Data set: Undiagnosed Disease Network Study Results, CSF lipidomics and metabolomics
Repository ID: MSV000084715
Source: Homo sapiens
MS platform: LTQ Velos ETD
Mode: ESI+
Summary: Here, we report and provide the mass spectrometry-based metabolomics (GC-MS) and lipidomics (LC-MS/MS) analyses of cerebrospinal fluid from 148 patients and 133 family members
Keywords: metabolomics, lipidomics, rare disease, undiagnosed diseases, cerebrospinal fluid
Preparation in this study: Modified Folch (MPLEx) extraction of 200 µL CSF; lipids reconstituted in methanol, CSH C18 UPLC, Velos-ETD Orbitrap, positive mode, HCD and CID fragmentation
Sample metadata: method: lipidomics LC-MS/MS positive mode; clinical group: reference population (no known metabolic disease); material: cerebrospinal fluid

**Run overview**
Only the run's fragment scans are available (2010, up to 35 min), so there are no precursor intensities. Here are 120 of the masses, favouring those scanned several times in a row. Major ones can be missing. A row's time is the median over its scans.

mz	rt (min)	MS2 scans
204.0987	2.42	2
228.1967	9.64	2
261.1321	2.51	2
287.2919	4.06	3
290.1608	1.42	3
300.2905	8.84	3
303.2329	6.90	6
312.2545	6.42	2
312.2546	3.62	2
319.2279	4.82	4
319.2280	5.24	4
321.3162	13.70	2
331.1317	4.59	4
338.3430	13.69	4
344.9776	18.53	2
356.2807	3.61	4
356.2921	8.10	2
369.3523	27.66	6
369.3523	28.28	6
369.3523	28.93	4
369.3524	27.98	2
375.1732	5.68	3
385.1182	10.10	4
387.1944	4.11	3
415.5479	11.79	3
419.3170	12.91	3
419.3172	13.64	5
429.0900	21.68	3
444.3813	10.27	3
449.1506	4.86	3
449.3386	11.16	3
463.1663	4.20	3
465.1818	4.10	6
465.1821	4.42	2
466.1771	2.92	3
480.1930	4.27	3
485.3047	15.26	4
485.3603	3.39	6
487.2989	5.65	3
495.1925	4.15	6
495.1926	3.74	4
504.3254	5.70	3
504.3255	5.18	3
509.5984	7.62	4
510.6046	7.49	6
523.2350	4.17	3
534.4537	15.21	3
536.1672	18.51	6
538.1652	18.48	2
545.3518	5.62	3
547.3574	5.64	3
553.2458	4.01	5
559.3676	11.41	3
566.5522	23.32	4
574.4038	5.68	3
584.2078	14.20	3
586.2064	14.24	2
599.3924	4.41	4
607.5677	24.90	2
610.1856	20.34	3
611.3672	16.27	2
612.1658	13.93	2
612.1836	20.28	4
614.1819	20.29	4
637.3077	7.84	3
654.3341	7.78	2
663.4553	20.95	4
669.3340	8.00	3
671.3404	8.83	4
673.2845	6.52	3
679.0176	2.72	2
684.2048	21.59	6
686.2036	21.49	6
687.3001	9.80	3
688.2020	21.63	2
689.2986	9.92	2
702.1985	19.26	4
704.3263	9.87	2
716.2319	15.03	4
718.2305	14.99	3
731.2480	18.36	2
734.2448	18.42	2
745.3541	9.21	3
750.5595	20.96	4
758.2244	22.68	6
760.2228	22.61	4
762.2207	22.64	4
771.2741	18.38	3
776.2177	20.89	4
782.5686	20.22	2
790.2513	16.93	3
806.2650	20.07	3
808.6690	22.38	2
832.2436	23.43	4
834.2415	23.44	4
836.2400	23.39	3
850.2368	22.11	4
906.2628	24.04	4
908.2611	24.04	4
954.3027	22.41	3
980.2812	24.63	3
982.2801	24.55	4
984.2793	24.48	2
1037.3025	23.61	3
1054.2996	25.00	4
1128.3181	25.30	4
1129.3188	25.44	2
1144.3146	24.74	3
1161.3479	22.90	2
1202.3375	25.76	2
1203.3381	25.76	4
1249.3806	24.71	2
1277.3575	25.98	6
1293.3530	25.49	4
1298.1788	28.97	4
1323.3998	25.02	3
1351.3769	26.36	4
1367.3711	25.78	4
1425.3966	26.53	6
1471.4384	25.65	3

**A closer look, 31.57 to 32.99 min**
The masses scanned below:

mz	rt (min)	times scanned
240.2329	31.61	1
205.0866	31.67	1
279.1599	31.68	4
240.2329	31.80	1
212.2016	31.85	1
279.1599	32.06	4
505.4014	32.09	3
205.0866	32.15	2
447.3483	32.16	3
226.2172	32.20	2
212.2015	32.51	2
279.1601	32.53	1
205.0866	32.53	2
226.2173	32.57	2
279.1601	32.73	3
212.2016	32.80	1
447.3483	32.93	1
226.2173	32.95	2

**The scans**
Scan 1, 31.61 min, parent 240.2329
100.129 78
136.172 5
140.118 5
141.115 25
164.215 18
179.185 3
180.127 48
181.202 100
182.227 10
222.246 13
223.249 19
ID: Ion formula probably C15H30NO+. This scan alone may not settle the call.

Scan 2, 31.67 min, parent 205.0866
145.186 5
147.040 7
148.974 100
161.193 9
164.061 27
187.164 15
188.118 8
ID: Ion formula probably C12H13O3+. This scan alone may not settle the call. Much of the strong signal is not assigned to this ion.

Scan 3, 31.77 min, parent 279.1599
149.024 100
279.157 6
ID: Likely formula C16H22O4 ([M+H]+, ion C16H23O4+). Estimated probability 0.90. Class: Benzene and substituted derivatives. This scan alone may not settle the call.
Fragment ions: 279.157 = C16H23O4+ precursor | 149.024 = C8H5O3+ (C8H18O lost)

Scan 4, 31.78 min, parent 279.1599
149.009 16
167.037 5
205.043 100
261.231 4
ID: Composition C16H23O4+; not identified further. This scan alone may not settle the call. Much of the strong signal is not assigned to this ion.

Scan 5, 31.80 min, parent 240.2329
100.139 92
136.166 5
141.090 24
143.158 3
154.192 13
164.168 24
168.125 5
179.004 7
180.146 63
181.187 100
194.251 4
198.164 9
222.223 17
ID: Ion formula probably C15H30NO+.

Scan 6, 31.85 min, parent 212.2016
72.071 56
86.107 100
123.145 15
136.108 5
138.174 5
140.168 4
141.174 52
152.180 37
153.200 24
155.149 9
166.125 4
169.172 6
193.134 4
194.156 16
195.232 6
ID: Ion formula probably C13H26NO+.

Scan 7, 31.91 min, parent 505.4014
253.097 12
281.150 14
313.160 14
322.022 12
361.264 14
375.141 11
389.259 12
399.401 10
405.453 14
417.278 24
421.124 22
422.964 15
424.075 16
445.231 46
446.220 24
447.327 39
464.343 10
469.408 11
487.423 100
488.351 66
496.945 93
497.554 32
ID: Ion formula probably C30H53N2O4+. This scan alone may not settle the call.

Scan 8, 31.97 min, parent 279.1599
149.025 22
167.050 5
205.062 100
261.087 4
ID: Ion formula probably C16H23O4+. Much of the strong signal is not assigned to this ion.

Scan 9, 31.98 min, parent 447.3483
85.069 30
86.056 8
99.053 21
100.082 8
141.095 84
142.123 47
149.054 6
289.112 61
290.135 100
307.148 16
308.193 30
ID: Ion formula probably C28H47O4+. This scan alone may not settle the call. Much of the strong signal is not assigned to this ion.

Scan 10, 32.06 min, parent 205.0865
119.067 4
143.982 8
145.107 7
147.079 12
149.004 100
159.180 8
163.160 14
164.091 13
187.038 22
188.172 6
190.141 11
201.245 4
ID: Ion formula probably C12H13O3+. This scan alone may not settle the call. Much of the strong signal is not assigned to this ion.

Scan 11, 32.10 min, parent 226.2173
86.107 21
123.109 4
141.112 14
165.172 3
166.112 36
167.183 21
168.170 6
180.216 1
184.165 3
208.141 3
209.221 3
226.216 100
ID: Ion formula probably C14H28NO+. This scan alone may not settle the call.

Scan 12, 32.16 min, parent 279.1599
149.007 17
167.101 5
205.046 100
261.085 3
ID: Composition C16H23O4+; not identified further. This scan alone may not settle the call. Much of the strong signal is not assigned to this ion.

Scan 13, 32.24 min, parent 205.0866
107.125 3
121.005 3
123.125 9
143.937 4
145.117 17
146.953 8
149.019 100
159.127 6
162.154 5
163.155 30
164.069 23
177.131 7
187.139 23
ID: Ion formula probably C12H13O3+. This scan alone may not settle the call.

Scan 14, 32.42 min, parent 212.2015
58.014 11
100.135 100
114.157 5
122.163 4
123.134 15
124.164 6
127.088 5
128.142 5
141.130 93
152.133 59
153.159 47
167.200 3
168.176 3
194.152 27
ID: Ion formula probably C13H26NO+. This scan alone may not settle the call.

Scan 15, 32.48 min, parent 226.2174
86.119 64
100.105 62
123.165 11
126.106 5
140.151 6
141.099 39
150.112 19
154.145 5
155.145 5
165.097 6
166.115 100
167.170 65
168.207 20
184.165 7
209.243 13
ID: Ion formula probably C14H28NO+. This scan alone may not settle the call.

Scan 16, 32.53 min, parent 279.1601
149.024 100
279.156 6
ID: Likely formula C16H22O4 ([M+H]+, ion C16H23O4+). Estimated probability 0.88. Class: Benzene and substituted derivatives.
Ranked candidates for C16H22O4 [M+H]+: Dibutyl phthalate, CCCCOC(=O)c1ccccc1C(=O)OCCCC: 0.34 | Diisobutyl phthalate, CC(C)COC(=O)c1ccccc1C(=O)OCC(C)C: 0.06 | Octyl hydrogen phthalate, CCCCCCCCOC(=O)c1ccccc1C(=O)O: 0.05 | none of these: 0.55
Fragment ions: 149.024 = C8H5O3+ (C8H18O lost)

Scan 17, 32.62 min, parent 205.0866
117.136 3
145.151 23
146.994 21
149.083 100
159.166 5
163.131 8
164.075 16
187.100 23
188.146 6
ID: Ion formula probably C12H13O3+. This scan alone may not settle the call. Much of the strong signal is not assigned to this ion.

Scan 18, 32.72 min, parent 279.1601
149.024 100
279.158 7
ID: Likely formula C16H22O4 ([M+H]+, ion C16H23O4+). Estimated probability 0.83. Class: Benzene and substituted derivatives.
Ranked candidates for C16H22O4 [M+H]+: Dibutyl phthalate, CCCCOC(=O)c1ccccc1C(=O)OCCCC: 0.34 | Octyl hydrogen phthalate, CCCCCCCCOC(=O)c1ccccc1C(=O)O: 0.06 | Diisobutyl phthalate, CC(C)COC(=O)c1ccccc1C(=O)OCC(C)C: 0.06 | none of these: 0.54
Fragment ions: 279.158 = C16H23O4+ precursor | 149.024 = C8H5O3+ (C8H18O lost)

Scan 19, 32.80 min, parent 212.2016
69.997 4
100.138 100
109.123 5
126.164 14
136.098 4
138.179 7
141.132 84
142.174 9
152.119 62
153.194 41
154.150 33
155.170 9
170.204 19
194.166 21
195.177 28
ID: Ion formula probably C13H26NO+.

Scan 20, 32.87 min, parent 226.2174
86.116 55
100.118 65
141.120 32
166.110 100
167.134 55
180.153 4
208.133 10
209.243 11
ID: Ion formula probably C14H28NO+. This scan alone may not settle the call.

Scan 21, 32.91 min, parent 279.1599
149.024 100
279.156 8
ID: Likely formula C16H22O4 ([M+H]+, ion C16H23O4+). Estimated probability 0.74. Class: Benzene and substituted derivatives. This scan alone may not settle the call.
Ranked candidates for C16H22O4 [M+H]+: Dibutyl phthalate, CCCCOC(=O)c1ccccc1C(=O)OCCCC: 0.27 | Diisobutyl phthalate, CC(C)COC(=O)c1ccccc1C(=O)OCC(C)C: 0.06 | Octyl hydrogen phthalate, CCCCCCCCOC(=O)c1ccccc1C(=O)O: 0.06 | none of these: 0.61
Fragment ions: 279.156 = C16H23O4+ precursor | 149.024 = C8H5O3+ (C8H18O lost)

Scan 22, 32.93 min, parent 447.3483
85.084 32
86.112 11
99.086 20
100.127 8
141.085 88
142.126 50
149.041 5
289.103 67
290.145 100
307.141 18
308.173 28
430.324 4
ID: Ion formula probably C28H47O4+. This scan alone may not settle the call. Much of the strong signal is not assigned to this ion.

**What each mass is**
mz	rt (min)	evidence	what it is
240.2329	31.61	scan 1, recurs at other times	tentatively C15H30NO+ (perhaps background, or a peak's tail)
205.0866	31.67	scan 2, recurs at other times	tentatively C12H13O3+ (the spectrum may be mixed) (perhaps background, or a peak's tail)
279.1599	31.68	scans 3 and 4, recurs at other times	probably C16H22O4 [M+H]+ (perhaps background, or a peak's tail)
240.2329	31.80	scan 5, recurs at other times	tentatively C15H30NO+ (perhaps background, or a peak's tail)
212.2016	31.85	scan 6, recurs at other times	tentatively C13H26NO+ (perhaps background, or a peak's tail)
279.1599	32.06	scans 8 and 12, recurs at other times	tentatively C16H23O4+ (the spectrum may be mixed) (perhaps background, or a peak's tail)
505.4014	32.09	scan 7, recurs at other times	tentatively C30H53N2O4+ (perhaps background, or a peak's tail)
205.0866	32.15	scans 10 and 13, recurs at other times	tentatively C12H13O3+ (the spectrum may be mixed) (perhaps background, or a peak's tail)
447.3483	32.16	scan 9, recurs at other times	tentatively C28H47O4+ (the spectrum may be mixed) (perhaps background, or a peak's tail)
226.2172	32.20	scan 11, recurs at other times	tentatively C14H28NO+ (perhaps background, or a peak's tail)
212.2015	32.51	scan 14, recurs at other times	tentatively C13H26NO+ (perhaps background, or a peak's tail)
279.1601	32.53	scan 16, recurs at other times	probably C16H22O4 [M+H]+ (perhaps background, or a peak's tail)
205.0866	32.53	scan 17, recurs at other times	tentatively C12H13O3+ (the spectrum may be mixed) (perhaps background, or a peak's tail)
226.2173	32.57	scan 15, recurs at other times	tentatively C14H28NO+ (perhaps background, or a peak's tail)
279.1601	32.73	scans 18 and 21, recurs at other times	probably C16H22O4 [M+H]+ (perhaps background, or a peak's tail)
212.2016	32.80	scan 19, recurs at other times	tentatively C13H26NO+ (perhaps background, or a peak's tail)
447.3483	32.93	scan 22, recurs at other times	tentatively C28H47O4+ (the spectrum may be mixed) (perhaps background, or a peak's tail)
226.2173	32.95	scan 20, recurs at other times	tentatively C14H28NO+ (perhaps background, or a peak's tail)